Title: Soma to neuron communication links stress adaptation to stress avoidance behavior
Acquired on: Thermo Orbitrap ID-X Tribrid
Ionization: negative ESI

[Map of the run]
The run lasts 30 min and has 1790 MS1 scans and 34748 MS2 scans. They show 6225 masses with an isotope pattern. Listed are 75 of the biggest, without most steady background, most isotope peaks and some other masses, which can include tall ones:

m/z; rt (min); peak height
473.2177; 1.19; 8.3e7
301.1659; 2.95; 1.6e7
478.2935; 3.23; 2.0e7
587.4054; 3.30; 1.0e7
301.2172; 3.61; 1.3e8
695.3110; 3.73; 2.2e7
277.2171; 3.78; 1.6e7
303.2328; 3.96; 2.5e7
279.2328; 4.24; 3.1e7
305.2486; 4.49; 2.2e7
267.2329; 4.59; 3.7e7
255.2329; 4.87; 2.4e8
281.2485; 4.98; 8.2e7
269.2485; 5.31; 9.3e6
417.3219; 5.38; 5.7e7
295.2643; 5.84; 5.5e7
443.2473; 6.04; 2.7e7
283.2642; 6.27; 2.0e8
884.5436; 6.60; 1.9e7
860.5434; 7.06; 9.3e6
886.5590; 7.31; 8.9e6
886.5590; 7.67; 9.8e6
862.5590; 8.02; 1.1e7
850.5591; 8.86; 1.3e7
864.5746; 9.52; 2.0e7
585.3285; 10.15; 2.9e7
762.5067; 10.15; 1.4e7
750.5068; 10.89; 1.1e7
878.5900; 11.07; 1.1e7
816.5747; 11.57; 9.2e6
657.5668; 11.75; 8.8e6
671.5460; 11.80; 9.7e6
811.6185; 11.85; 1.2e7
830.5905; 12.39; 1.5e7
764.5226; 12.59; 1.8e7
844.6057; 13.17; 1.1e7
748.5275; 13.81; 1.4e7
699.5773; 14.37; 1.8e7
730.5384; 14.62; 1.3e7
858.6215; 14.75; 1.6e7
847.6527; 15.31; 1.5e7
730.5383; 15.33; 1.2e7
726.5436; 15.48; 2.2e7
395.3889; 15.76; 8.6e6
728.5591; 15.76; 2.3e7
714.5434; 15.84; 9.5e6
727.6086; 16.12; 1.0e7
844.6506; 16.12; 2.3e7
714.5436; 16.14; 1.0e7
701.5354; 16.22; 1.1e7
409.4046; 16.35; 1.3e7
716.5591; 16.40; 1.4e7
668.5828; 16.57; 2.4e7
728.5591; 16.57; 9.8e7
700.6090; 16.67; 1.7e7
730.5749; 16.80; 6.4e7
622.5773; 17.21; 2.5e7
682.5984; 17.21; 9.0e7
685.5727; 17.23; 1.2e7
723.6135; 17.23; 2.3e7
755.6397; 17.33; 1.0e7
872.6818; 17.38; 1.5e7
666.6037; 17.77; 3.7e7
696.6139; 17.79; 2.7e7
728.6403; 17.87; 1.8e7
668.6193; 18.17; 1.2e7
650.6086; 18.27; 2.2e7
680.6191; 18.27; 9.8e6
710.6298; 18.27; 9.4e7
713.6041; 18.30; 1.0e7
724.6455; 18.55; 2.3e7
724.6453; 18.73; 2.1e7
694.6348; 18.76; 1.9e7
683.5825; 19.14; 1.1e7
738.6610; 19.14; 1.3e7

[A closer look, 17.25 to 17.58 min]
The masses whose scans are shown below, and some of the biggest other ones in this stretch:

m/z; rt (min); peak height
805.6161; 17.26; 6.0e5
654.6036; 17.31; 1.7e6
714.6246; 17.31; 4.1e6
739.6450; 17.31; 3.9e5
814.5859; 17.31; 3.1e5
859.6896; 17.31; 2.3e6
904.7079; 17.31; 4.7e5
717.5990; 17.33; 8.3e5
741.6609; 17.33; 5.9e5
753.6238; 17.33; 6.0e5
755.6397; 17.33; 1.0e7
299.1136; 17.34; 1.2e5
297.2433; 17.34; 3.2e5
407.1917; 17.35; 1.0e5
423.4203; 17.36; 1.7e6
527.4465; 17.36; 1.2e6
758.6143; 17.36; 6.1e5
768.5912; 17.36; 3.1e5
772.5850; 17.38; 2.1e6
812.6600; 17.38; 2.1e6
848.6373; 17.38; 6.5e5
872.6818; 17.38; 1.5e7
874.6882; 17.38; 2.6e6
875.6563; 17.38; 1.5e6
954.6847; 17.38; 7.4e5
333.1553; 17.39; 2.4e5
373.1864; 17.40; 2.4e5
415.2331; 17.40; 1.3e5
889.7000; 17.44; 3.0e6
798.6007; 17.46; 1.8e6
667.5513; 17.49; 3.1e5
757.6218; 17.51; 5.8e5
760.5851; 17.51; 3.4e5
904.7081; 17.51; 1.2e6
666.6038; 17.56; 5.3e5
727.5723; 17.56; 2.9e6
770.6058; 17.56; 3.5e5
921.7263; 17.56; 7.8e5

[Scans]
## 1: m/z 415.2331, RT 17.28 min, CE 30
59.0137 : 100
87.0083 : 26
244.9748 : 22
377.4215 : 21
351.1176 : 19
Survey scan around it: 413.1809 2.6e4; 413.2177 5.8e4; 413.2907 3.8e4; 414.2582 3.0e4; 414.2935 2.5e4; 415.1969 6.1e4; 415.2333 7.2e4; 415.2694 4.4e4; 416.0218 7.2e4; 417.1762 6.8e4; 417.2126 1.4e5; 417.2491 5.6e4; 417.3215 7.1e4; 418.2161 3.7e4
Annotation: Likely formula C20H34O6 ([M+HCOO]-, ion C21H35O8-). The spectrum may be mixed.
Candidates for C20H34O6 [M+HCOO]-, with the chance of each: Platenolide II, CCC1CC(C)C(O)C=CC=CCC(C)OC(=O)CC(O)C(OC)C1O: 26% | something else: 74%
Assigned peaks: 87.0083 = C3H3O3- | 59.0137 = C2H3O2-

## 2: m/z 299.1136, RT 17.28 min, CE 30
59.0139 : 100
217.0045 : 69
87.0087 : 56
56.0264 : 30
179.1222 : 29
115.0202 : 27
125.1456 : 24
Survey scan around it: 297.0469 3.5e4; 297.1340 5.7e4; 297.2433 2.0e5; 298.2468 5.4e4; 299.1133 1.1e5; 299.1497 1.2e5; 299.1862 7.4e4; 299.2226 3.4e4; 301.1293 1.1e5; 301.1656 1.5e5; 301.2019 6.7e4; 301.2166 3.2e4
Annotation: Tentative composition C14H19O7-. A better scan would help confirm this. The spectrum may be mixed.
Assigned peaks: 87.0087 = C3H3O3- | 59.0139 = C2H3O2-

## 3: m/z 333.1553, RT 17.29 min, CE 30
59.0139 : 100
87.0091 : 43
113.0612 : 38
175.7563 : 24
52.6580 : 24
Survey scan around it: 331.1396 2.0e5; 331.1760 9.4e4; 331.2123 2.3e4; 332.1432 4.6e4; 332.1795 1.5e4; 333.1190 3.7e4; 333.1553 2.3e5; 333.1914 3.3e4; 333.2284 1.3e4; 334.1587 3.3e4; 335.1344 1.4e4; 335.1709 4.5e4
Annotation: Tentative composition C15H25O8-.
Assigned peaks: 113.0612 = C6H9O2- | 87.0091 = C3H3O3- | 59.0139 = C2H3O2-

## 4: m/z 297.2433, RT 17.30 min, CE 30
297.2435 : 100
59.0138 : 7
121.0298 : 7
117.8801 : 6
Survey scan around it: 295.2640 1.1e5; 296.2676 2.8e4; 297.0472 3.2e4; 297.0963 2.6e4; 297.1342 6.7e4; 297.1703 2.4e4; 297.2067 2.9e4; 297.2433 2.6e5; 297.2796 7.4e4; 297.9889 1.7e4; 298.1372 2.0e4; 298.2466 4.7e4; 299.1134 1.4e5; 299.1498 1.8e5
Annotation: Composition C18H33O3-; not identified further. The spectrum may be mixed.

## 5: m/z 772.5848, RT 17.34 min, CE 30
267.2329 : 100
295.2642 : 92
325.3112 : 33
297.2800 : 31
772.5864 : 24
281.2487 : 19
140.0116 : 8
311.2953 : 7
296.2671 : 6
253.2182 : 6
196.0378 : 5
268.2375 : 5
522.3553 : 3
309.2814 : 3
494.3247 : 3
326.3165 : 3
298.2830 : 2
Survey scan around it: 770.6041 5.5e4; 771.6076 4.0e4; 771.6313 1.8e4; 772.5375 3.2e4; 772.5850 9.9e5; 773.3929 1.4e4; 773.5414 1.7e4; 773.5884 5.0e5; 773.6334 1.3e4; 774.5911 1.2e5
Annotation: Level 3: PE 38:1 | C43H84NO8P | [M-H]-. Only the total of carbons and double bonds is known.
Assigned peaks: 772.5864 = C43H83NO8P- (precursor) | 325.3112 = C21H41O2- | 311.2953 = C20H39O2- | 297.2800 = C19H37O2- | 295.2642 = C19H35O2- | 281.2487 = C18H33O2- | 267.2329 = C17H31O2- | 253.2182 = C16H29O2- | 196.0378 = C5H11NO5P- | 140.0116 = C2H7NO4P-

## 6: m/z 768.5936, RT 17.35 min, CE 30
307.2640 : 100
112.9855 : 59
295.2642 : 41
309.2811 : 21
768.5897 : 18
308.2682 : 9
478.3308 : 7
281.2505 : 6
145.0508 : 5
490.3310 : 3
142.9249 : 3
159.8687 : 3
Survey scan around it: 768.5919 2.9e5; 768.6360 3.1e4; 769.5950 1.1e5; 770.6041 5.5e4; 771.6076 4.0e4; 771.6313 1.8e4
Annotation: A weak lead: Cer 40:0;O4, C40H81NO5, [M+CF3COO]-. This ion alone may not settle the call.
Assigned peaks: 768.5897 = C42H81F3NO7- (precursor) | 307.2640 = C20H35O2- | 295.2642 = C19H35O2- | 145.0508 = C6H9O4- | 112.9855 = C2F3O2-

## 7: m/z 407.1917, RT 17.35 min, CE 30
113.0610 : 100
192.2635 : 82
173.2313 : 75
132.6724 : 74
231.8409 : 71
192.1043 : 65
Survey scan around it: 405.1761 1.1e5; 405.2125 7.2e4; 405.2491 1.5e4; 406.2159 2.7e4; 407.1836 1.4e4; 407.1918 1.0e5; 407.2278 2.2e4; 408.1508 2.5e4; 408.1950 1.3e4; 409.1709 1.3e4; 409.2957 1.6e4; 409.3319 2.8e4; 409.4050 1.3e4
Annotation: Tentative composition C18H31O10-. Much of the strong signal is not assigned to this ion.

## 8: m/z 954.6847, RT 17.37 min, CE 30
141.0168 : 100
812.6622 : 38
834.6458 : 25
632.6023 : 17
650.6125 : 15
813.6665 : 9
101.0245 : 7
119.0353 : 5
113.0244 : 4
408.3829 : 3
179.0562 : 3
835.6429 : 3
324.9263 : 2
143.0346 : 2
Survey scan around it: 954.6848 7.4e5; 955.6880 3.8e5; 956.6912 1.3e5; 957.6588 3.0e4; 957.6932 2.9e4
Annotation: Unknown.

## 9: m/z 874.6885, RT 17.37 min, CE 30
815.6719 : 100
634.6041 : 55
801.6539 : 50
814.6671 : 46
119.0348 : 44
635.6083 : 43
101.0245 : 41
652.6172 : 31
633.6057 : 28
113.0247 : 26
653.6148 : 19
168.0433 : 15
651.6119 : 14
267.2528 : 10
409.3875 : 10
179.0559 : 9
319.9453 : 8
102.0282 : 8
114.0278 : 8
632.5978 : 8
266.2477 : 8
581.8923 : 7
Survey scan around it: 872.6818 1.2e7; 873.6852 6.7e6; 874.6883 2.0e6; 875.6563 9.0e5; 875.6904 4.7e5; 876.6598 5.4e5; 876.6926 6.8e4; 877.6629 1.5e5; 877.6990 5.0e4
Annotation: Tentative composition C49H94NO11-. What was isolated is the M+2 isotope of that ion.

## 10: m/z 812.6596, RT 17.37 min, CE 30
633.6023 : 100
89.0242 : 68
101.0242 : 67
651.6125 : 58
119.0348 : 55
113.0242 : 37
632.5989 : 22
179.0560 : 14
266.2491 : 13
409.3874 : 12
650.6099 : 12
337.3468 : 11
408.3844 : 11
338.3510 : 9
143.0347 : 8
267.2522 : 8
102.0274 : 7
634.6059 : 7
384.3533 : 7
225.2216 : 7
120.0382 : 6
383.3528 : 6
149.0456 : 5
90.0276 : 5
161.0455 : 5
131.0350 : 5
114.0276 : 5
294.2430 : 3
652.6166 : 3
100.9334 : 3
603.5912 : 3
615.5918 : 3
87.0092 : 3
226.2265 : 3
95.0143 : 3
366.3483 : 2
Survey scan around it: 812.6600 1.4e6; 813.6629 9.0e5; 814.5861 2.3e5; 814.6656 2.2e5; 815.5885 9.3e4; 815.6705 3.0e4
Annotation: Composition C47H90NO9-; not identified further.
Assigned peaks: 650.6099 = C41H80NO4- | 632.5989 = C41H78NO3- | 408.3844 = C26H50NO2- | 383.3528 = C24H47O3- | 337.3468 = C23H45O- | 266.2491 = C17H32NO- | 225.2216 = C15H29O- | 179.0560 = C6H11O6- | 161.0455 = C6H9O5- | 149.0456 = C5H9O5- | 143.0347 = C6H7O4- | 131.0350 = C5H7O4- | 119.0348 = C4H7O4- | 113.0242 = C5H5O3- | 101.0242 = C4H5O3- | 89.0242 = C3H5O3-

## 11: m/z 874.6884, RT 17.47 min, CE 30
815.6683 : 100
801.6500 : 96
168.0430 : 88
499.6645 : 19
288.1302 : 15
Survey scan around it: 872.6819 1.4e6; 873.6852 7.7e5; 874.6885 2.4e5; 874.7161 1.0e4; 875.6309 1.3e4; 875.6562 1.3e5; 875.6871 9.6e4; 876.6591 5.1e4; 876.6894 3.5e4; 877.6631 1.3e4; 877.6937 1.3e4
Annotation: Tentative composition C49H94NO11-. What was isolated is the M+2 isotope of that ion.

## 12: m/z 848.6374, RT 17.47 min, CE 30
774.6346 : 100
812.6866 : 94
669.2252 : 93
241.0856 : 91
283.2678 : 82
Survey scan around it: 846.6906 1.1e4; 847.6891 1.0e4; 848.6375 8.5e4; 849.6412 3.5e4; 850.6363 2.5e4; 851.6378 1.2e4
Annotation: Elutes with scan 10, and together they fit one molecule, C47H91NO9, as [M-H]- there and [M+Cl]- here. Going by this scan only: Composition C46H91NO10P-; not identified further. Much of the strong signal is not assigned to this ion.

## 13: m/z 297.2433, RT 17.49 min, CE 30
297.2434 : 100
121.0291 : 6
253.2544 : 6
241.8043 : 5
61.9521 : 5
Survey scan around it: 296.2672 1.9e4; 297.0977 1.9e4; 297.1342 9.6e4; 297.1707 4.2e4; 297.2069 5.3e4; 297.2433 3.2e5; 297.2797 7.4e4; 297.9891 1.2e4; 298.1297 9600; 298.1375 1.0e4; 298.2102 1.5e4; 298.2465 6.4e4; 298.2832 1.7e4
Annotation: Likely formula C18H34O3 ([M-H]-, ion C18H33O3-).

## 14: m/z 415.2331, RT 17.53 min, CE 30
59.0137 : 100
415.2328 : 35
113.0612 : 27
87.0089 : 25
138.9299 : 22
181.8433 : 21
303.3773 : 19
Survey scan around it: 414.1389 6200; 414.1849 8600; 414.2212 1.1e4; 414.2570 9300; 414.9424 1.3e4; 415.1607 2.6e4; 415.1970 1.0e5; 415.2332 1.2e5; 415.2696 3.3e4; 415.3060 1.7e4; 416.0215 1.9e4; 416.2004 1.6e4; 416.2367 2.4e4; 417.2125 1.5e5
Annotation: Composition C21H35O8-; not identified further.
Assigned peaks: 415.2328 = C21H35O8- (precursor) | 113.0612 = C6H9O2- | 87.0089 = C3H3O3- | 59.0137 = C2H3O2-

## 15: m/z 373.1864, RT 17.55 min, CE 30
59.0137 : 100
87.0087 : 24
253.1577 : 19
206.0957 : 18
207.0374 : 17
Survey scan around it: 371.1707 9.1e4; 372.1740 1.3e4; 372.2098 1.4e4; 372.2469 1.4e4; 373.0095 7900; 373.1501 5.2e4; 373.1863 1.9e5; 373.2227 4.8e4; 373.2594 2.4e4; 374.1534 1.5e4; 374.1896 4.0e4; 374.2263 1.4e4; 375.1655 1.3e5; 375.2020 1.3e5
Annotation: Tentative composition C18H29O8-.
Assigned peaks: 206.0957 = C12H14O3-• | 87.0087 = C3H3O3- | 59.0137 = C2H3O2-

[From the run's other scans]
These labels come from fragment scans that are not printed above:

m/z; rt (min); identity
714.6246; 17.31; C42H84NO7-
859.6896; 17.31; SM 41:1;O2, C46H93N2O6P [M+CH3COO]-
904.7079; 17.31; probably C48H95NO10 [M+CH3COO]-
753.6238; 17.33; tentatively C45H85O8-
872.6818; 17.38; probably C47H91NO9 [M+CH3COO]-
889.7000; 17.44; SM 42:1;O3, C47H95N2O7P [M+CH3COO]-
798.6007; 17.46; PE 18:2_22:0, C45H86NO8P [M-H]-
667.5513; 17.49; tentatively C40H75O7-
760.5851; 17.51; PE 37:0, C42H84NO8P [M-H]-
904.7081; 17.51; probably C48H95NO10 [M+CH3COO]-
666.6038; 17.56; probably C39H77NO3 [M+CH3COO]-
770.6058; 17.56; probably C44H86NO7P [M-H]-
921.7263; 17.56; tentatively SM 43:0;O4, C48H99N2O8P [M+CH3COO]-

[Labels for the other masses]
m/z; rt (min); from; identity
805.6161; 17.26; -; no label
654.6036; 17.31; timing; probably [M-H]- of the molecule that gives 714.6246 (C40H81NO5)
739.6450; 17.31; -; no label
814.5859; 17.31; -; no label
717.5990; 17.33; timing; probably [M+NO3]- of the molecule that gives 714.6246 (C40H81NO5)
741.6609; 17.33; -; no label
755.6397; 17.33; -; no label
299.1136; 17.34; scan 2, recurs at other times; tentatively C14H19O7- (the spectrum may be mixed) (perhaps background, or a peak's tail)
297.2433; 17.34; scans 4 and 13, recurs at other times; probably C18H34O3 [M-H]- (perhaps background, or a peak's tail)
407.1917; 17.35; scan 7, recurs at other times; tentatively C18H31O10- (the spectrum may be mixed) (perhaps background, or a peak's tail)
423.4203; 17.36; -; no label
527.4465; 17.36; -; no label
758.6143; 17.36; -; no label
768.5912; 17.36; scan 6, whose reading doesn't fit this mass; no label
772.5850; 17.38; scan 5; PE 38:1, C43H84NO8P [M-H]-
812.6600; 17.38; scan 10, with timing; probably [M-H]- of the molecule that gives 872.6818 (C47H91NO9)
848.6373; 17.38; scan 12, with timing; probably C46H91NO10P- (the spectrum may be mixed), though it may just be [M+Cl]- of the molecule that gives 872.6818 (C47H91NO9)
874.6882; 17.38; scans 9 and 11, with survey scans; probably an isotope peak of 872.6818
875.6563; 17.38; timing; probably [M+NO3]- of the molecule that gives 872.6818 (C47H91NO9)
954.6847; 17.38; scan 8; no label
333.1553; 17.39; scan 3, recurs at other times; tentatively C15H25O8- (perhaps background, or a peak's tail)
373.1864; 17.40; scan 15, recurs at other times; tentatively C18H29O8- (perhaps background, or a peak's tail)
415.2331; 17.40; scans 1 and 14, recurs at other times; probably C20H34O6 [M+HCOO]- (the spectrum may be mixed) (perhaps background, or a peak's tail)
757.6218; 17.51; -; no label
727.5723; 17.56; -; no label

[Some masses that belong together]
- At 17.31 min, 3 masses probably come from one molecule, C40H81NO5: 714.6246 [M+CH3COO]-, 654.6036 [M-H]- and 717.5990 [M+NO3]-.
- At 17.38 min, 3 masses probably come from one molecule, C47H91NO9: 872.6818 [M+CH3COO]-, 812.6600 [M-H]- and 875.6563 [M+NO3]-.